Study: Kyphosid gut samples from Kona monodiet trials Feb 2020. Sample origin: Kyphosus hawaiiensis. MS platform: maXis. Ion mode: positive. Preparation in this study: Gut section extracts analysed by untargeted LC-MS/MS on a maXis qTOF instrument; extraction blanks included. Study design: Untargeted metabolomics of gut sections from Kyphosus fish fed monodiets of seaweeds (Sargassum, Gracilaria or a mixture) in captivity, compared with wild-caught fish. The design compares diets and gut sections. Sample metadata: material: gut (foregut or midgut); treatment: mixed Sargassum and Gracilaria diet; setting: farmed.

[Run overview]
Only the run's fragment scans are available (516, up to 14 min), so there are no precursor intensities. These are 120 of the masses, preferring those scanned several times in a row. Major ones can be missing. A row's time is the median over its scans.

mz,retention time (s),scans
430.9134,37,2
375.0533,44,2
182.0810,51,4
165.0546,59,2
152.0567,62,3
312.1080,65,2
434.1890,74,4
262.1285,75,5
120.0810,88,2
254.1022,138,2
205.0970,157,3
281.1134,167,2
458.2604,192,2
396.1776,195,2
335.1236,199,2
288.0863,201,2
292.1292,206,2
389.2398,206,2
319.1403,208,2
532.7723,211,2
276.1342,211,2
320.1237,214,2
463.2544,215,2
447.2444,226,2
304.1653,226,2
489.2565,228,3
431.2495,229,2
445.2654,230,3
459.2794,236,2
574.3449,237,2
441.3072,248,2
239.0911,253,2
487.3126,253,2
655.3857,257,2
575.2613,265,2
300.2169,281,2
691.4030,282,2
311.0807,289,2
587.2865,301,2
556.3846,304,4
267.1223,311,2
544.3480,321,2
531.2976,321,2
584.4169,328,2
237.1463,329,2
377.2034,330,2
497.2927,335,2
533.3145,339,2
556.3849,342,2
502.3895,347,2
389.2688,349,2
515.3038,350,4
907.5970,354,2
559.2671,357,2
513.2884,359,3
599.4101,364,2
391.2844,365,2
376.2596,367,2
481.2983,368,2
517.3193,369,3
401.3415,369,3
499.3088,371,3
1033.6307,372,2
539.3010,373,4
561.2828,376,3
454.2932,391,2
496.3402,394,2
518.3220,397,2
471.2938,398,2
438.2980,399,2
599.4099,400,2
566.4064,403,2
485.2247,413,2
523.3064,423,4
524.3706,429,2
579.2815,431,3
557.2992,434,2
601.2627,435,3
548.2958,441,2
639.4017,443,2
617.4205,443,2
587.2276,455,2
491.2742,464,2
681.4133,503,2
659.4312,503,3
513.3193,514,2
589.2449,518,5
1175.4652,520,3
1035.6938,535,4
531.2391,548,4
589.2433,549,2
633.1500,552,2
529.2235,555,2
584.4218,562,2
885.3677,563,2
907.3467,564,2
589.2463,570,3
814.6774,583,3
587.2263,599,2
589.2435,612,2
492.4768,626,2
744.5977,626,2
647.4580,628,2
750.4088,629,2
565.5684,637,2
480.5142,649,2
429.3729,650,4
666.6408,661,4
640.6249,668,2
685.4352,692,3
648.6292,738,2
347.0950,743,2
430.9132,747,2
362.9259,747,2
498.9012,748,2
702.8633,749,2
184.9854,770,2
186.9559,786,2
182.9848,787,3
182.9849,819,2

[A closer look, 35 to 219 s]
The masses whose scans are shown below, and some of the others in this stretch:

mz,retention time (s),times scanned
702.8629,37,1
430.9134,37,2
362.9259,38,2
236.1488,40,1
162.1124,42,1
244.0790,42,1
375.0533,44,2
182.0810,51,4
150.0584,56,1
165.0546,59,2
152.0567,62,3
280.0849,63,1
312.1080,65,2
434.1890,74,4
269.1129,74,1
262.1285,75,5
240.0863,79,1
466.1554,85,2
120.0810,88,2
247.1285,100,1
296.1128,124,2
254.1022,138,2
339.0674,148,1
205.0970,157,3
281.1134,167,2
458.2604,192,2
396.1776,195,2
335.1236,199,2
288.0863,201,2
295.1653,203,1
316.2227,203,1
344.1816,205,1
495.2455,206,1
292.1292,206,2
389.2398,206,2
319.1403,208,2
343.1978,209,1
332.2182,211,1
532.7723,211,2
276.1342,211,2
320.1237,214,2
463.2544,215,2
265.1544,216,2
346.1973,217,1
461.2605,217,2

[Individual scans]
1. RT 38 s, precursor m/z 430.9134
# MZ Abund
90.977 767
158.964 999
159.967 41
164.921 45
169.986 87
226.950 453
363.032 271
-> Reads as salt cluster ion. (p = 0.84)

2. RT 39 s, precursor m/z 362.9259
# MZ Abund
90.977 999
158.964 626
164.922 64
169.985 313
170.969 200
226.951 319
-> Reads as salt cluster ion. (p = 0.80)

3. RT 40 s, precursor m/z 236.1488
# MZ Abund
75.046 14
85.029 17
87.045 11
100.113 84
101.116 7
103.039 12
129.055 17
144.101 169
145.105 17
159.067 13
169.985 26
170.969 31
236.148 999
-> Ion formula probably C10H22NO5+. (p = 0.53).
Peaks:
85.029 C4H5O2+
87.045 C4H7O2+
100.113 C6H14N+
103.039 C4H7O3+
129.055 C6H9O3+
144.101 C7H14NO2+ (loss of C3H8O3)
236.148 C10H22NO5+ (precursor)
Possible structures for C10H22NO5 [M]+ (probability):
C[N+](C)(C)CC(O)CC(=O)OCC(O)CO (in silico) 0.10
other 0.90

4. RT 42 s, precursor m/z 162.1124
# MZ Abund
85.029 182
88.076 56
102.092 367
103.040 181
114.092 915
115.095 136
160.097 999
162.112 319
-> Composition C7H16NO3+; not identified further. (p = 1.00).
Peaks:
85.029 C4H5O2+
88.076 C4H10NO+ (loss of C3H6O2)
102.092 C5H12NO+ (loss of C2H4O2)
103.040 C4H7O3+ (loss of C3H9N)
114.092 C6H12NO+ (loss of CH4O2)
162.112 C7H16NO3+ (precursor)

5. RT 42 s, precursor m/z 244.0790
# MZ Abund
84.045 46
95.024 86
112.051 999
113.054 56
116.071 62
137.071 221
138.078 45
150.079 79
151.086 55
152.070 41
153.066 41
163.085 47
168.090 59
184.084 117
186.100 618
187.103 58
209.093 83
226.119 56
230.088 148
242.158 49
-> Ion formula probably C8H15NNaO6+. May be an in-source fragment. Much of the strong signal is not assigned to this ion.

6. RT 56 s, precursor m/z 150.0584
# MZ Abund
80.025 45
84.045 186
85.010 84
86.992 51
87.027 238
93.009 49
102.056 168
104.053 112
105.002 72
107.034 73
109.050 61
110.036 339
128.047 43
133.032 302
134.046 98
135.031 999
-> Composition C5H12NO2S+; not identified further. Much of the strong signal is not assigned to this ion.

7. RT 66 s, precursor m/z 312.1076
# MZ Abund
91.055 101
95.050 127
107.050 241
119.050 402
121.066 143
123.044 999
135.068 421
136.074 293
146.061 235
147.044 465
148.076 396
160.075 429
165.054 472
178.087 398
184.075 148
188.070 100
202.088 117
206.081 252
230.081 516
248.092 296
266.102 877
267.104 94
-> [M+H]+ of C14H17NO7; probably O=C(O)CCC(NC(Cc1ccc(O)cc1)C(=O)O)C(=O)O or a near isomer. (p = 0.75). Class: Carboxylic acids and derivatives.
Peaks:
91.055 C7H7+
107.050 C7H7O+
119.050 C8H7O+
121.066 C8H9O+
123.044 C7H7O2+
135.068 C8H9NO+•
146.061 C9H8NO+
147.044 C9H7O2+
148.076 C9H10NO+
160.075 C10H10NO+
165.054 C9H9O3+
178.087 C10H12NO2+
188.070 C11H10NO2+
206.081 C11H12NO3+
230.081 C13H12NO3+
248.092 C13H14NO4+ (loss of CH2O2 + H2O)
266.102 C13H16NO5+ (loss of CH2O2)
Possible structures for C14H17NO7 [M+H]+ (probability):
O=C(O)CCC(NC(Cc1ccc(O)cc1)C(=O)O)C(=O)O 0.27
other 0.73

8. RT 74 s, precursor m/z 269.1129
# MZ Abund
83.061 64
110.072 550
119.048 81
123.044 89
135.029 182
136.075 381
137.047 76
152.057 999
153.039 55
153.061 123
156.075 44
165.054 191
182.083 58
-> Composition C12H17N2O5+; not identified further. (p = 0.96). Class: Carboxylic acids and derivatives. A better scan would help confirm this.
Peaks:
83.061 C4H7N2+
123.044 C7H7O2+
135.029 C4H7O5+
136.075 C8H10NO+
165.054 C9H9O3+

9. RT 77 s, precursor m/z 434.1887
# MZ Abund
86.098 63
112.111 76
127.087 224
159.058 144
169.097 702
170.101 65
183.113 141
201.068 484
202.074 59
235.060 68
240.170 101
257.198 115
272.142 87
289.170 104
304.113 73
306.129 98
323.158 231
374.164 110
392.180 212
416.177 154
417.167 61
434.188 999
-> Ion C17H32N5O4S2+, likely [M+H]+ of C17H31N5O4S2; structure open. (p = 0.83).
Peaks:
112.111 C7H14N+
127.087 C6H11N2O+
159.058 C6H11N2OS+
169.097 C8H13N2O2+
183.113 C9H15N2O2+
235.060 C13H15S2+
257.198 C12H25N4O2+
323.158 C12H27N4O2S2+
434.188 C17H32N5O4S2+ (precursor)

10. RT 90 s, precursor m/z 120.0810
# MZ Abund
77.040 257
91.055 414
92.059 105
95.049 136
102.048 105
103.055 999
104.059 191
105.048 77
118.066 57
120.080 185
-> Composition C8H10N+; not identified further. A better scan would help confirm this. (p = 0.92).
Peaks:
91.055 C7H7+ (loss of CH3N)
103.055 C8H7+ (loss of NH3)
120.080 C8H10N+ (precursor)

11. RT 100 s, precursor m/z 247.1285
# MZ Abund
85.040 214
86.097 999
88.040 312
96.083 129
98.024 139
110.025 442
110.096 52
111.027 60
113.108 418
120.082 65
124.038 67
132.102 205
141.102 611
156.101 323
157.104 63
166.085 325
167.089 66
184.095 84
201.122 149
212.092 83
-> [M+H]+ of C10H18N2O5; a weak lead is aspartylleucine, CC(C)CC(NC(=O)C(N)CC(=O)O)C(=O)O or something close to it. (p = 0.63). Class: Carboxylic acids and derivatives.
Peaks:
85.040 C3H5N2O+
86.097 C5H12N+
88.040 C3H6NO2+
98.024 C4H4NO2+
110.096 C7H12N+
113.108 C6H13N2+
120.082 C8H10N+
132.102 C6H14NO2+
141.102 C7H13N2O+
156.101 C8H14NO2+ (loss of C2H5NO3)
212.092 C10H14NO4+ (loss of H2O + NH3)

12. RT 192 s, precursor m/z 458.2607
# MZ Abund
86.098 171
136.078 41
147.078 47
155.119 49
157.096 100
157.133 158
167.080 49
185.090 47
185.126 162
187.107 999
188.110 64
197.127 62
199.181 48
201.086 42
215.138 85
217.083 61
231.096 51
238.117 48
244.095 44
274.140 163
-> [M+H]+ of C20H35N5O7; a weak lead is CC(C)CC(NC(=O)C(C)NC(=O)C1CCCN1C(=O)C(N)CO)C(=O)NC(C)C(=O)O or something close to it. (p = 0.52). Class: Polypeptides.
Peaks:
155.119 C8H15N2O+
157.096 C7H13N2O2+
157.133 C8H17N2O+
187.107 C8H15N2O3+
199.181 C11H23N2O+
201.086 C8H13N2O4+
274.140 C11H20N3O5+

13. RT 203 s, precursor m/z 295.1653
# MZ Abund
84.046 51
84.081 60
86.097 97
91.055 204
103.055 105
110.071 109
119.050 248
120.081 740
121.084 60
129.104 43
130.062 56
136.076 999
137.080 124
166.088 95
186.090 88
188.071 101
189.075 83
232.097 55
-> Ion C15H23N2O4+, likely [M+H]+ of C15H22N2O4; structure open. (p = 0.95). Class: Carboxylic acids and derivatives.
Peaks:
84.081 C5H10N+
86.097 C5H12N+
91.055 C7H7+
103.055 C8H7+
119.050 C8H7O+
120.081 C8H10N+
136.076 C8H10NO+
232.097 C13H14NO3+
Possible structures for C15H22N2O4 [M+H]+ (probability):
H-Tyr-Ile-OH, CCC(C)C(NC(=O)C(N)Cc1ccc(O)cc1)C(=O)O 0.14
H-Tyr-Leu-OH, CC(C)CC(NC(=O)C(N)Cc1ccc(O)cc1)C(=O)O 0.13
other 0.73

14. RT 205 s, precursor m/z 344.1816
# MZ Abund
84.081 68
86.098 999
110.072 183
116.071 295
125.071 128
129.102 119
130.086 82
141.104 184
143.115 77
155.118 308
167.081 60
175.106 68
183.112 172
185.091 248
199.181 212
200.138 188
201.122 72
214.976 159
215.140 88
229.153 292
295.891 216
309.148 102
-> Composition C15H26N3O6+; not identified further. A better scan would help confirm this.

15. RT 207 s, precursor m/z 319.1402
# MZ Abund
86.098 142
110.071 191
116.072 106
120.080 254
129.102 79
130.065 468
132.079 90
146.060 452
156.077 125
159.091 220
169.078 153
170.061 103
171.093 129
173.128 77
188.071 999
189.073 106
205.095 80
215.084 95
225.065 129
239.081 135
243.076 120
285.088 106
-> [M+H]+ of C15H18N4O4; probably Asn-Trp, NC(=O)CC(N)C(=O)NC(Cc1c[nH]c2ccccc12)C(=O)O or a near isomer. (p = 0.73). Class: Carboxylic acids and derivatives.
Peaks:
110.071 C5H8N3+
120.080 C8H10N+
129.102 C6H13N2O+
130.065 C9H8N+
146.060 C9H8NO+
156.077 C6H10N3O2+
159.091 C10H11N2+
170.061 C11H8NO+
188.071 C11H10NO2+
225.065 C13H9N2O2+
239.081 C14H11N2O2+
243.076 C13H11N2O3+ (loss of C2H8N2O)

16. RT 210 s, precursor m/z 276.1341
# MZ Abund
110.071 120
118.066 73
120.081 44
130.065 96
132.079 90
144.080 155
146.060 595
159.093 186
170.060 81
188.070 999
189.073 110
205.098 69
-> [M+H]+ of C14H17N3O3; probably Alanyl-tryptophan, CC(N)C(=O)NC(Cc1c[nH]c2ccccc12)C(=O)O or a near isomer. (p = 0.71). Class: Carboxylic acids and derivatives.
Peaks:
110.071 C5H8N3+
120.081 C8H10N+
130.065 C9H8N+
144.080 C10H10N+
146.060 C9H8NO+
159.093 C10H11N2+
170.060 C11H8NO+
188.070 C11H10NO2+ (loss of C3H8N2O)
205.098 C11H13N2O2+ (loss of C3H5NO)

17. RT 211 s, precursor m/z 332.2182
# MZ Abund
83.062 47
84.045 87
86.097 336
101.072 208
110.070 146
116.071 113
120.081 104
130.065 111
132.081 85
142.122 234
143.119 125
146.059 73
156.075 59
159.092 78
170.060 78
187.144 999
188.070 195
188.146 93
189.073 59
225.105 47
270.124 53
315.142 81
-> Ion C15H30N3O5+, likely [M+H]+ of C15H29N3O5; structure open. (p = 0.79).
Peaks:
84.045 C4H6NO+
86.097 C5H12N+
101.072 C4H9N2O+
110.070 C5H8N3+
116.071 C5H10NO2+
120.081 C8H10N+
130.065 C9H8N+
132.081 C9H10N+
142.122 C8H16NO+
146.059 C9H8NO+
159.092 C10H11N2+
170.060 C11H8NO+
187.144 C9H19N2O2+
Possible structures for C15H29N3O5 [M+H]+ (probability):
Thr-Ile-Val, CCC(C)C(NC(=O)C(N)C(C)O)C(=O)NC(C(=O)O)C(C)C 0.10
Thr-Leu-Val, CC(C)CC(NC(=O)C(N)C(C)O)C(=O)NC(C(=O)O)C(C)C 0.05
other 0.85

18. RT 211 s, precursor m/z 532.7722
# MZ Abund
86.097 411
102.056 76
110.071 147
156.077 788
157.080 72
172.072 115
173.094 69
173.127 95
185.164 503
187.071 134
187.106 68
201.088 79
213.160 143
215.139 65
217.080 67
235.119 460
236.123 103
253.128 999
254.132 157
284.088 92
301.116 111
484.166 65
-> By mass alone: 172.072 C6H10N3O3+, 156.077 C6H10N3O2+, 110.071 C5H8N3+.

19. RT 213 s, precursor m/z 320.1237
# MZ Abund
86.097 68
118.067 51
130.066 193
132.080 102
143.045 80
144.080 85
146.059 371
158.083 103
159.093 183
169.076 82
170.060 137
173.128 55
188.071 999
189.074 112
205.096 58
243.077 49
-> [M+H]+ of C15H17N3O5; a weak lead is aspartyltryptophan, NC(CC(=O)O)C(=O)NC(Cc1c[nH]c2ccccc12)C(=O)O or something close to it. (p = 0.60). Class: Carboxylic acids and derivatives.
Peaks:
86.097 C5H12N+
132.080 C9H10N+
143.045 C5H7N2O3+
144.080 C10H10N+
146.059 C9H8NO+
158.083 C10H10N2+•
169.076 C11H9N2+
170.060 C11H8NO+
188.071 C11H10NO2+
205.096 C11H13N2O2+
243.077 C13H11N2O3+ (loss of C2H7NO2)

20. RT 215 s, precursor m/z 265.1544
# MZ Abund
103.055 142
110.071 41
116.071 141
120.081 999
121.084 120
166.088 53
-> [M+H]+ of C14H20N2O3; probably Phenylalanylvaline, CC(C)C(NC(=O)C(N)Cc1ccccc1)C(=O)O or a near isomer. (p = 0.74). Class: Carboxylic acids and derivatives. A better scan would help confirm this.
Peaks:
103.055 C8H7+
116.071 C5H10NO2+
120.081 C8H10N+

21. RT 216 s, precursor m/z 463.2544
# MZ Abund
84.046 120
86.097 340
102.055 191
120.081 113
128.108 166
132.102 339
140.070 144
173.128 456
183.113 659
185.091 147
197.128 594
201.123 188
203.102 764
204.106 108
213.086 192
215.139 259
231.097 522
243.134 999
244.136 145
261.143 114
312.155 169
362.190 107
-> Ion C23H35N4O6+, likely [M+H]+ of C23H34N4O6; structure open. (p = 0.91). Class: Polypeptides. A better scan would help confirm this.
Peaks:
86.097 C5H12N+
102.055 C4H8NO2+
120.081 C8H10N+
128.108 C7H14NO+
132.102 C6H14NO2+
140.070 C7H10NO2+
173.128 C8H17N2O2+
183.113 C9H15N2O2+
197.128 C10H17N2O2+
201.123 C9H17N2O3+
203.102 C8H15N2O4+
213.086 C9H13N2O4+
215.139 C10H19N2O3+
231.097 C9H15N2O5+
243.134 C11H19N2O4+
312.155 C14H22N3O5+

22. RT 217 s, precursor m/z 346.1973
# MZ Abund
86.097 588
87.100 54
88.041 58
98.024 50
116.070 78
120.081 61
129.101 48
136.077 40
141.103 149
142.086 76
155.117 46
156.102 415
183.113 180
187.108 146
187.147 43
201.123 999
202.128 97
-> [M+H]+ of C15H27N3O6; a weak lead is Asp-Leu-Val, CC(C)CC(NC(=O)C(N)CC(=O)O)C(=O)NC(C(=O)O)C(C)C or something close to it. (p = 0.52).
Peaks:
86.097 C5H12N+
98.024 C4H4NO2+
116.070 C5H10NO2+
120.081 C8H10N+
136.077 C8H10NO+
141.103 C7H13N2O+
142.086 C7H12NO2+
156.102 C8H14NO2+
183.113 C9H15N2O2+
187.108 C8H15N2O3+
201.123 C9H17N2O3+
Possible structures for C15H27N3O6 [M+H]+ (probability):
Asp-Leu-Val, CC(C)CC(NC(=O)C(N)CC(=O)O)C(=O)NC(C(=O)O)C(C)C 0.08
Asp-Ile-Val, CCC(C)C(NC(=O)C(N)CC(=O)O)C(=O)NC(C(=O)O)C(C)C 0.07
other 0.85

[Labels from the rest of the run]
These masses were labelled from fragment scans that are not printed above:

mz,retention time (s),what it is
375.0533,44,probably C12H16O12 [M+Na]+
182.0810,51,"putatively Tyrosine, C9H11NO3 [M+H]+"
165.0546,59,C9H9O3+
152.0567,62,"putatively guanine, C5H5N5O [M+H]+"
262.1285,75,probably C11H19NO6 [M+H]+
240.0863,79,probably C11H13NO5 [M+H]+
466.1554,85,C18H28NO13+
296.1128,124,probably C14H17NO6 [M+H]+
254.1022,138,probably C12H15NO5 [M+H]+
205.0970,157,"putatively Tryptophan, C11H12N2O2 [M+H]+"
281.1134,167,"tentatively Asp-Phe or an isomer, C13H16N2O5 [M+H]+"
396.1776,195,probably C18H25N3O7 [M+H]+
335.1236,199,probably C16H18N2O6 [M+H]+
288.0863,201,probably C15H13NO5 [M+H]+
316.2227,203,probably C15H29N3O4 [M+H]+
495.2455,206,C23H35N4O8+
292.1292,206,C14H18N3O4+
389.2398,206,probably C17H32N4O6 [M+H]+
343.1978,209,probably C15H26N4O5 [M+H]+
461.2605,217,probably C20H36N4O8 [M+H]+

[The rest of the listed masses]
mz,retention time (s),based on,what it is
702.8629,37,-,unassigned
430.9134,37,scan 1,probably a salt cluster ion
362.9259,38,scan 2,probably a salt cluster ion
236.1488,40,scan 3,tentatively C10H22NO5+
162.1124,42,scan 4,C7H16NO3+
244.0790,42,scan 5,tentatively C8H15NNaO6+ (the spectrum may be mixed)
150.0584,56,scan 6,probably C5H12NO2S+ (the spectrum may be mixed)
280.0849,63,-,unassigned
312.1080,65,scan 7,"likely O=C(O)CCC(NC(Cc1ccc(O)cc1)C(=O)O)C(=O)O or an isomer, C14H17NO7 [M+H]+"
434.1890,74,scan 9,probably C17H31N5O4S2 [M+H]+
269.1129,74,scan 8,probably C12H17N2O5+
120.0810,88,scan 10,probably C8H10N+
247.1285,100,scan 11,"tentatively aspartylleucine or an isomer, C10H18N2O5 [M+H]+"
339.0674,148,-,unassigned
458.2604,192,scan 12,"tentatively CC(C)CC(NC(=O)C(C)NC(=O)C1CCCN1C(=O)C(N)CO)C(=O)NC(C)C(=O)O or an isomer, C20H35N5O7 [M+H]+"
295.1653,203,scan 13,probably C15H22N2O4 [M+H]+
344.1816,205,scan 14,probably C15H26N3O6+
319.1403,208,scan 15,"likely Asn-Trp or an isomer, C15H18N4O4 [M+H]+"
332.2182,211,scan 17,probably C15H29N3O5 [M+H]+
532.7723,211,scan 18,unassigned
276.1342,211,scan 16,"likely Alanyl-tryptophan or an isomer, C14H17N3O3 [M+H]+"
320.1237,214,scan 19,"tentatively aspartyltryptophan or an isomer, C15H17N3O5 [M+H]+"
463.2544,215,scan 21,probably C23H34N4O6 [M+H]+
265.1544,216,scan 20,"likely Phenylalanylvaline or an isomer, C14H20N2O3 [M+H]+"
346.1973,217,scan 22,"tentatively Asp-Leu-Val or an isomer, C15H27N3O6 [M+H]+"